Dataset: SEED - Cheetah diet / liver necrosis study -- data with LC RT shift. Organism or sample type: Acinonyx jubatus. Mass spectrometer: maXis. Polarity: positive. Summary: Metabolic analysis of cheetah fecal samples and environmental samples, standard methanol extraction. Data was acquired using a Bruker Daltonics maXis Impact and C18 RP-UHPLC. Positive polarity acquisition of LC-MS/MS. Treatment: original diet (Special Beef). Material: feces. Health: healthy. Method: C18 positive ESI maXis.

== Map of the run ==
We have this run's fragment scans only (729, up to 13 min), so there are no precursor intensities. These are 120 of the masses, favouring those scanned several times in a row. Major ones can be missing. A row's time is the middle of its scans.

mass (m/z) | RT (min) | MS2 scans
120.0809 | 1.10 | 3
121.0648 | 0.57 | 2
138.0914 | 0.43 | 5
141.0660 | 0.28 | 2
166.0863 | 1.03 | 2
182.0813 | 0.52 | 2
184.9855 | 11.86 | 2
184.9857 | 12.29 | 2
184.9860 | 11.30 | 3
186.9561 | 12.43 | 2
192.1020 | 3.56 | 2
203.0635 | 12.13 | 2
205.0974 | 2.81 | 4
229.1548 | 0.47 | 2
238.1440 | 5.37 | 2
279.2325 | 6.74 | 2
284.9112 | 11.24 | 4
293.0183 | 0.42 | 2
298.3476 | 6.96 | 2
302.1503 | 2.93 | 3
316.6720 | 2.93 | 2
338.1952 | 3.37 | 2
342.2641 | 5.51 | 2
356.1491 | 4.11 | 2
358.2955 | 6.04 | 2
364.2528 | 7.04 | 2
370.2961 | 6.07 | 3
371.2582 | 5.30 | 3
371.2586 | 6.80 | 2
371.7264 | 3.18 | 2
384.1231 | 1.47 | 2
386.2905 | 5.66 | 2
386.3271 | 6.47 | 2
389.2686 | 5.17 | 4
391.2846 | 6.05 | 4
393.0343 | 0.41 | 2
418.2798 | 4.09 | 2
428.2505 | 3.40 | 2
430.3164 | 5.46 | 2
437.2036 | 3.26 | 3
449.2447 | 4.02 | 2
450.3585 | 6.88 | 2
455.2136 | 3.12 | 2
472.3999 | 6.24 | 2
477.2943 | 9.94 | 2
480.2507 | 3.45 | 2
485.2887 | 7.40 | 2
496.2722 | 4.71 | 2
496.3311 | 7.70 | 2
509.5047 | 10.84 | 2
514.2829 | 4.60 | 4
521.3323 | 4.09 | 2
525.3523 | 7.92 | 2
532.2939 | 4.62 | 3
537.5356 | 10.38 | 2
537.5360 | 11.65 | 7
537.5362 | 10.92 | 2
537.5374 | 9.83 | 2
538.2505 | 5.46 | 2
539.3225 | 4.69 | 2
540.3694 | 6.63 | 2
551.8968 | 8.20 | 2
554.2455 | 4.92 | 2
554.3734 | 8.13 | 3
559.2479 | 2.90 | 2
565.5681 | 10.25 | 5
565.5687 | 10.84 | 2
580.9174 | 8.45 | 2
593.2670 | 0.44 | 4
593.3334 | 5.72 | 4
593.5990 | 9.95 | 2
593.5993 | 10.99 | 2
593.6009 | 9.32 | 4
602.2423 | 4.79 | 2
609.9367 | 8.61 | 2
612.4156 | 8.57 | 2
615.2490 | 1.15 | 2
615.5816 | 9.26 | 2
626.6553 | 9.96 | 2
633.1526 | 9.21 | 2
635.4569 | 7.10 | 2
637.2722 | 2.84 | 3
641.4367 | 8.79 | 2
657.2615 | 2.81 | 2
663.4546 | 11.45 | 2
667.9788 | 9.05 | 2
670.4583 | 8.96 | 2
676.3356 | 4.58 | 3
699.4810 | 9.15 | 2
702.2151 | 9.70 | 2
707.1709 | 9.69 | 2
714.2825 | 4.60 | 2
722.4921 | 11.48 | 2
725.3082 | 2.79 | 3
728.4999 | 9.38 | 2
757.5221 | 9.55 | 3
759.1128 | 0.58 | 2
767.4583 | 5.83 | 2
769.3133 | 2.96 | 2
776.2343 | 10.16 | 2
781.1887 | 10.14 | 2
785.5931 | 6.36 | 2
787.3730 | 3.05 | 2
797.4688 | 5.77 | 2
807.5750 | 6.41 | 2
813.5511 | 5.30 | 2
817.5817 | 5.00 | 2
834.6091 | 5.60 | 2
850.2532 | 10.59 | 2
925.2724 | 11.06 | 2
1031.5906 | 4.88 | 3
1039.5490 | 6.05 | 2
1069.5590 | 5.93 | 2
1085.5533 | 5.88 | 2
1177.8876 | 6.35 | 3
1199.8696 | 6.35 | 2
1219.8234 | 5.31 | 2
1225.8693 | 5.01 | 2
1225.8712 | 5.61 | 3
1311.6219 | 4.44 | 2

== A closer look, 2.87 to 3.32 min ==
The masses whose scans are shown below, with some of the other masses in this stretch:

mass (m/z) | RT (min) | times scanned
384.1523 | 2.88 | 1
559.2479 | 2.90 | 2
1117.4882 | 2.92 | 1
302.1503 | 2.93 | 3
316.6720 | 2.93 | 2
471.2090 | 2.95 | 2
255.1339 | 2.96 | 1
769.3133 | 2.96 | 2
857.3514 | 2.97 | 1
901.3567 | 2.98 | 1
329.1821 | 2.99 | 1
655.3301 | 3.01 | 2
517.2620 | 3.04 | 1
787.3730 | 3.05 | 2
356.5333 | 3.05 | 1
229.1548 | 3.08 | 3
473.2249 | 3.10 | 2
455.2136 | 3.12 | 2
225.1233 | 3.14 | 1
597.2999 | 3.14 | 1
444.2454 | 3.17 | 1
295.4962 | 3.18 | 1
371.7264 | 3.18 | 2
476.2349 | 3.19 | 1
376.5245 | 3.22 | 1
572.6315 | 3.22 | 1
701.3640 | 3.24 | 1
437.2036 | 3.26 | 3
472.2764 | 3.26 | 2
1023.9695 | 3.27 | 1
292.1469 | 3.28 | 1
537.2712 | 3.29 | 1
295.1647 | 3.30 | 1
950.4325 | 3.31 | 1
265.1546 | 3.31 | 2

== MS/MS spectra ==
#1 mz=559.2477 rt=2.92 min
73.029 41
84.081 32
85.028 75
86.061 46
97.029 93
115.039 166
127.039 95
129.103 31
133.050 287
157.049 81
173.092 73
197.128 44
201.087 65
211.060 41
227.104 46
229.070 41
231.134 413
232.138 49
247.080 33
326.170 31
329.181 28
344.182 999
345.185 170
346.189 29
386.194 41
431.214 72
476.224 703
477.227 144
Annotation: Low-mass fragments fit 115.039 C5H7O3+, 97.029 C5H5O2+, 85.028 C4H5O2+. Tentative formulas, best first: C29H39N2O7S+, score 0.13.

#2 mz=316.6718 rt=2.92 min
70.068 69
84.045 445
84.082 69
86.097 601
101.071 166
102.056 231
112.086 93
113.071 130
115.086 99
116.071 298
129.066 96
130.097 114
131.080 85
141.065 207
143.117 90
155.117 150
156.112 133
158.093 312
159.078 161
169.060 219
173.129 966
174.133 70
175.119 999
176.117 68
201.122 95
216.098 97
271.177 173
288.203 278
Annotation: Low-mass fragments fit 116.071 C5H10NO2+, 115.086 C5H11N2O+, 113.071 C5H9N2O+, 102.056 C4H8NO2+, 101.071 C4H9N2O+, 86.097 C5H12N+, 84.045 C4H6NO+. Possible markers: 86.097 (leucine or isoleucine immonium), 84.045 (glutamate or glutamine fragment).

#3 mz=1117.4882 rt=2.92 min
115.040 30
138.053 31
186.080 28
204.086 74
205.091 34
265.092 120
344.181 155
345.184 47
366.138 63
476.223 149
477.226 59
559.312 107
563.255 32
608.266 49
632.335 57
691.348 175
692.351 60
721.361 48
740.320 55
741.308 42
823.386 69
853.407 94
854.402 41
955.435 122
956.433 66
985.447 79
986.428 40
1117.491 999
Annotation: Mass differences fit C5H8O4 to 985.447, C6H10O5 to 955.435.

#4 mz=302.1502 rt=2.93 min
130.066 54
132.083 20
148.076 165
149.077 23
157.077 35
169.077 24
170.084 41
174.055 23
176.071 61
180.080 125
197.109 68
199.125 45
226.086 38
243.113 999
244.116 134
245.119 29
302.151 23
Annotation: [M+H]+ of C16H19N3O3; probably trp-pro, NC(Cc1c[nH]c2ccccc12)C(=O)N1CCCC1C(=O)O or a near isomer. Class: Carboxylic acids and derivatives. A better scan would help confirm this.
Assigned peaks:
m/z 302.151 C16H20N3O3+ precursor
m/z 243.113 C14H15N2O2+ loss of C2H5NO
m/z 180.080 C13H10N+
m/z 176.071 C10H10NO2+
m/z 148.076 C9H10NO+
m/z 130.066 C9H8N+

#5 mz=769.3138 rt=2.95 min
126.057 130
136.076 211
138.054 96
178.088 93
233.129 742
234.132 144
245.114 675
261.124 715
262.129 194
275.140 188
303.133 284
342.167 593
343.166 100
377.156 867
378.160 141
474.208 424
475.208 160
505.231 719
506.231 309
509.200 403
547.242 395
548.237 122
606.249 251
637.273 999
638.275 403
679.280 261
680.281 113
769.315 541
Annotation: Mass differences fit C5H8O4 to 637.273. Low-mass fragments fit 136.076 C8H10NO+. Possible markers: 136.076 (tyrosine immonium).

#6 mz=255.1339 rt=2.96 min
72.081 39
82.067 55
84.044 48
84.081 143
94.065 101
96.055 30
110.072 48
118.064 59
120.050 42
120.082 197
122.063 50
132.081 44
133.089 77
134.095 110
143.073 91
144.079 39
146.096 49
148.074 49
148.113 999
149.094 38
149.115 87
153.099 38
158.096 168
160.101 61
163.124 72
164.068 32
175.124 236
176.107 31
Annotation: C12H19N2O4+; most likely C12H18N2O4 as [M+H]+. No structure assigned.
Assigned peaks:
m/z 175.124 C11H15N2+ loss of CH4O4
m/z 158.096 C11H12N+
m/z 148.113 C10H14N+
m/z 146.096 C10H12N+
m/z 132.081 C9H10N+
m/z 120.082 C8H10N+
m/z 94.065 C6H8N+
m/z 84.081 C5H10N+
m/z 84.044 C4H6NO+

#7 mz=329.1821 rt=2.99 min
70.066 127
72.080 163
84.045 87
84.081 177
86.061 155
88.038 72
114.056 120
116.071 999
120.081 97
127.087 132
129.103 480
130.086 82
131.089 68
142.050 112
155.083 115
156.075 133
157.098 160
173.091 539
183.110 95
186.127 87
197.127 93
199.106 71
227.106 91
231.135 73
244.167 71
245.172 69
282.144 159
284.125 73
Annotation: C14H25N4O5+; most likely C14H24N4O5 as [M+H]+. No structure assigned.
Assigned peaks:
m/z 284.125 C12H18N3O5+ loss of C2H7N
m/z 282.144 C13H20N3O4+ loss of CH5NO
m/z 244.167 C11H22N3O3+ loss of C3H3NO2
m/z 231.135 C10H19N2O4+ loss of C4H6N2O
m/z 186.127 C13H16N+
m/z 183.110 C4H15N4O4+
m/z 173.091 C7H13N2O3+
m/z 157.098 C7H13N2O2+
m/z 142.050 C6H8NO3+
m/z 130.086 C6H12NO2+
m/z 129.103 C6H13N2O+
m/z 127.087 C6H11N2O+
m/z 120.081 C8H10N+
m/z 116.071 C5H10NO2+
m/z 84.081 C5H10N+
m/z 84.045 C4H6NO+
m/z 72.080 C4H10N+
m/z 70.066 C4H8N+
Chance of each structure for C14H24N4O5 [M+H]+:
CC(C)C(NC(=O)CN)C(=O)NCC(=O)N1CCCC1C(=O)O (in silico): 0.17
something else: 0.83

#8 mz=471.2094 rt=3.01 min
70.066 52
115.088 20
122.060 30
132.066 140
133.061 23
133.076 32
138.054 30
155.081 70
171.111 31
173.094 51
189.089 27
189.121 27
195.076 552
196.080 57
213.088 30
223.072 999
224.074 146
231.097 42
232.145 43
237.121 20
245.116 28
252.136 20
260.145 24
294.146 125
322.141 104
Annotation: Low-mass fragments fit 132.066 C5H10NO3+, 70.066 C4H8N+.

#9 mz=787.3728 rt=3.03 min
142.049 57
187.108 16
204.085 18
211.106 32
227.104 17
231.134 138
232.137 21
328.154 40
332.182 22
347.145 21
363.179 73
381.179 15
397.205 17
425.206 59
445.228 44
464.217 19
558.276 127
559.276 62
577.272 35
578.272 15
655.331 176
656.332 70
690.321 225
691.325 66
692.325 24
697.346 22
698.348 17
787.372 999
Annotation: Mass differences fit C5H8O4 to 655.331. Low-mass fragments fit 142.049 C6H8NO3+.

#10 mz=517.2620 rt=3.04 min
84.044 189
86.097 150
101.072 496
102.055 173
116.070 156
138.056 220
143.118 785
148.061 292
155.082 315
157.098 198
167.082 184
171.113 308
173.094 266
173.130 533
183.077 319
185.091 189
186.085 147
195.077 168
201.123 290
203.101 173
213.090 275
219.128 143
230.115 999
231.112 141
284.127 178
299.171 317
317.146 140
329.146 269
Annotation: Ion formula probably C21H37N6O9+.
Assigned peaks:
m/z 329.146 C13H21N4O6+
m/z 317.146 C12H21N4O6+
m/z 231.112 C11H13N5O+•
m/z 230.115 C9H16N3O4+
m/z 213.090 C12H11N3O+•
m/z 201.123 C9H17N2O3+
m/z 195.077 C9H11N2O3+
m/z 185.091 C6H11N5O2+•
m/z 183.077 C8H11N2O3+
m/z 171.113 C8H15N2O2+
m/z 167.082 C8H11N2O2+
m/z 157.098 C7H13N2O2+
m/z 155.082 C7H11N2O2+
m/z 148.061 C5H10NO4+
m/z 143.118 C7H15N2O+
m/z 138.056 C7H8NO2+
m/z 102.055 C4H8NO2+
m/z 101.072 C4H9N2O+
m/z 86.097 C5H12N+
m/z 84.044 C4H6NO+
Chance of each structure for C21H36N6O9 [M+H]+:
CC(C)CC(N)C(=O)NCC(=O)NC(C)C(=O)NC(CCC(=O)O)C(=O)NC(CCC(N)=O)C(=O)O: 0.12
something else: 0.88

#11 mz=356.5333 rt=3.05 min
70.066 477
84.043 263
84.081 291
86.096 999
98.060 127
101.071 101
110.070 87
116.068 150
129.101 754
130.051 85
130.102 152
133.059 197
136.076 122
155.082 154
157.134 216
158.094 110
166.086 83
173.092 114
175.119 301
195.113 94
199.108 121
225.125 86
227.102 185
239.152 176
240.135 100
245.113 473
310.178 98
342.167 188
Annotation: Low-mass fragments fit 136.076 C8H10NO+, 101.071 C4H9N2O+, 98.060 C5H8NO+, 86.096 C5H12N+, 84.081 C5H10N+, 70.066 C4H8N+. Possible markers: 86.096 (leucine or isoleucine immonium), 84.081 (lysine or pipecolate immonium), 70.066 (proline immonium).

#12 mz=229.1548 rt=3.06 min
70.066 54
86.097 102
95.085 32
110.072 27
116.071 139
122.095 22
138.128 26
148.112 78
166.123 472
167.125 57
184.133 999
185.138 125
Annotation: C11H21N2O3+; most likely C11H20N2O3 as [M+H]+. No structure assigned. Class: Carboxylic acids and derivatives.
Assigned peaks:
m/z 184.133 C10H18NO2+ loss of CH3NO
m/z 166.123 C10H16NO+ loss of CH5NO2
m/z 148.112 C10H14N+
m/z 116.071 C5H10NO2+
m/z 86.097 C5H12N+
m/z 70.066 C4H8N+

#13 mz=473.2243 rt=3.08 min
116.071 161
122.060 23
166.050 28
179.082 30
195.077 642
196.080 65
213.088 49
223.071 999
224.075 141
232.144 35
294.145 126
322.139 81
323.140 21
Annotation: Ion formula probably C20H33N4O9+. This ion alone may not settle the call.
Assigned peaks:
m/z 322.139 C15H20N3O5+
m/z 294.145 C14H20N3O4+
m/z 223.071 C10H11N2O4+
m/z 213.088 C9H13N2O4+
m/z 195.077 C9H11N2O3+
m/z 116.071 C5H10NO2+

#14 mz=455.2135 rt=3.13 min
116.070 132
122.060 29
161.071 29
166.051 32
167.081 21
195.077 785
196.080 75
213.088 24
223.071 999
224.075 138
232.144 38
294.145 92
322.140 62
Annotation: Low-mass fragments fit 116.070 C5H10NO2+. Tentative formulas, best first: C20H31N4O8+, score 0.12.

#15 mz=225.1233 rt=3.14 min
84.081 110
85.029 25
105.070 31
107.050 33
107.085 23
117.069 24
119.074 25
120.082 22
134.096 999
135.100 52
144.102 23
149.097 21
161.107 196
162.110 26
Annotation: Ion formula probably C11H17N2O3+.
Assigned peaks:
m/z 161.107 C10H13N2+ loss of CH2O2 + H2O
m/z 134.096 C9H12N+ loss of C2H5NO3
m/z 84.081 C5H10N+

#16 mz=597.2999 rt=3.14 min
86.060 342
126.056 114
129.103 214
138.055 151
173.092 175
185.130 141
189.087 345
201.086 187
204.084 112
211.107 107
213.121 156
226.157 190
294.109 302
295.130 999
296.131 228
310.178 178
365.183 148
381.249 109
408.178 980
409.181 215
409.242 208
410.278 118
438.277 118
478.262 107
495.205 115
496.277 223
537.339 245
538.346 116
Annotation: Low-mass fragments fit 173.092 C7H13N2O3+, 129.103 C6H13N2O+, 126.056 C6H8NO2+, 86.060 C4H8NO+.

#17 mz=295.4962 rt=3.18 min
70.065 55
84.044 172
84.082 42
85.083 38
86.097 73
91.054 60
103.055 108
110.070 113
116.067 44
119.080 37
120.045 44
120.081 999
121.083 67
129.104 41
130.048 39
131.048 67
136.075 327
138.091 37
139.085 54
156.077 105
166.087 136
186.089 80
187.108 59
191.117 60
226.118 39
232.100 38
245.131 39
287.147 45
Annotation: Low-mass fragments fit 91.054 C7H7+, 86.097 C5H12N+, 84.044 C4H6NO+, 70.065 C4H8N+. Possible markers: 84.044 (glutamate or glutamine fragment).

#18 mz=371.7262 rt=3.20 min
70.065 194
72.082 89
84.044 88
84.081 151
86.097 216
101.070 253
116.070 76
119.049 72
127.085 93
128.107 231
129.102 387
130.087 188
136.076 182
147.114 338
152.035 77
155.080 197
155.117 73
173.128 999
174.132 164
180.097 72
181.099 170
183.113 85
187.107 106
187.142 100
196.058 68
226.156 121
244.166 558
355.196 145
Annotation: Low-mass fragments fit 130.087 C6H12NO2+, 129.102 C6H13N2O+, 128.107 C7H14NO+, 116.070 C5H10NO2+, 86.097 C5H12N+, 84.081 C5H10N+, 84.044 C4H6NO+, 70.065 C4H8N+. Possible markers: 86.097 (leucine or isoleucine immonium), 84.081 (lysine or pipecolate immonium), 70.065 (proline immonium).

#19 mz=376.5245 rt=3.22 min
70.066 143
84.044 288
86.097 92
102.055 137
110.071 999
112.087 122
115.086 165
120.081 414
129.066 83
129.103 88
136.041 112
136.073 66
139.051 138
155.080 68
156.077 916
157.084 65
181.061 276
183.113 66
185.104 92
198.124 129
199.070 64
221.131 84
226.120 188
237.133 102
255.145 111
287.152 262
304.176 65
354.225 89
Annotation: Low-mass fragments fit 156.077 C6H10N3O2+, 129.103 C6H13N2O+, 129.066 C5H9N2O2+, 120.081 C8H10N+, 115.086 C5H11N2O+, 112.087 C5H10N3+, 110.071 C5H8N3+, 102.055 C4H8NO2+, 86.097 C5H12N+, 84.044 C4H6NO+, 70.066 C4H8N+. Possible markers: 120.081 (phenylalanine immonium), 110.071 (histidine immonium), 84.044 (glutamate or glutamine fragment).

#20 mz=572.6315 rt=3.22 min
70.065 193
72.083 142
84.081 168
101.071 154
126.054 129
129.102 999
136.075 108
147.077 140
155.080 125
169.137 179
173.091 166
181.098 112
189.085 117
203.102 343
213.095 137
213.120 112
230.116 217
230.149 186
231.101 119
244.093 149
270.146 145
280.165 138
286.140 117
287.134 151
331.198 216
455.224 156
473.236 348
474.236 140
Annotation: Low-mass fragments fit 147.077 C5H11N2O3+, 101.071 C4H9N2O+, 84.081 C5H10N+, 70.065 C4H8N+. Possible markers: 84.081 (lysine or pipecolate immonium), 70.065 (proline immonium).

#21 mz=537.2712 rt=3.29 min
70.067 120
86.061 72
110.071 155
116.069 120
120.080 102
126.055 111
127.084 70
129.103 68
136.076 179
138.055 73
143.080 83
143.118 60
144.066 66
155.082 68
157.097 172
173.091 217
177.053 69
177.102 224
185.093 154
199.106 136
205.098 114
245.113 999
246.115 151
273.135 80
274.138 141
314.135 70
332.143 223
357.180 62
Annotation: Low-mass fragments fit 144.066 C6H10NO3+, 129.103 C6H13N2O+, 120.080 C8H10N+, 110.071 C5H8N3+, 86.061 C4H8NO+. Possible markers: 110.071 (histidine immonium).

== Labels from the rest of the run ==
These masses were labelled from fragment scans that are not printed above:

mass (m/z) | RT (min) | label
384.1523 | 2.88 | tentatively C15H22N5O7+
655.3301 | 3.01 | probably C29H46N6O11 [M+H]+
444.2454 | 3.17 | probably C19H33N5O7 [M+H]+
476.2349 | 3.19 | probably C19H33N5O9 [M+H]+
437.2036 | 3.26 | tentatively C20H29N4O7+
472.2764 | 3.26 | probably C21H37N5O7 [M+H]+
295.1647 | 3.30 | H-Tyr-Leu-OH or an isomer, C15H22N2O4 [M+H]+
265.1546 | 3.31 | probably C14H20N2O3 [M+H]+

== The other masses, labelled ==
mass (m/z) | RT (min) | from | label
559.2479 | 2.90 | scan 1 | unlabelled
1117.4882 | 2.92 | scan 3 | unlabelled
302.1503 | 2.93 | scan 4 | likely trp-pro or an isomer, C16H19N3O3 [M+H]+
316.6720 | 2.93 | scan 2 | unlabelled
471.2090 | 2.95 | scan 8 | unlabelled
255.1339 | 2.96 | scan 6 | probably C12H18N2O4 [M+H]+
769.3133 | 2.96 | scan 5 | unlabelled
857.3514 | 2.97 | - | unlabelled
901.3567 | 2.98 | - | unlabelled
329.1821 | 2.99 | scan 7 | probably C14H24N4O5 [M+H]+
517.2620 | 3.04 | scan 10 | tentatively C21H37N6O9+
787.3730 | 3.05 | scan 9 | unlabelled
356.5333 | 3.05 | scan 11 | unlabelled
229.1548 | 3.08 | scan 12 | probably C11H20N2O3 [M+H]+
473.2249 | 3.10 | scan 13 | tentatively C20H33N4O9+
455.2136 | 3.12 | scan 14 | unlabelled
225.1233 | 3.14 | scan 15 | tentatively C11H17N2O3+
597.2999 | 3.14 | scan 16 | unlabelled
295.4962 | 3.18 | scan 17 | unlabelled
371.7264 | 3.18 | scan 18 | unlabelled
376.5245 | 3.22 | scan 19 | unlabelled
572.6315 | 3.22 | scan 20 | unlabelled
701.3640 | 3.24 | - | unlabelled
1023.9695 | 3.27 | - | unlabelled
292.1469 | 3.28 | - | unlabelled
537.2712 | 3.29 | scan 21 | unlabelled
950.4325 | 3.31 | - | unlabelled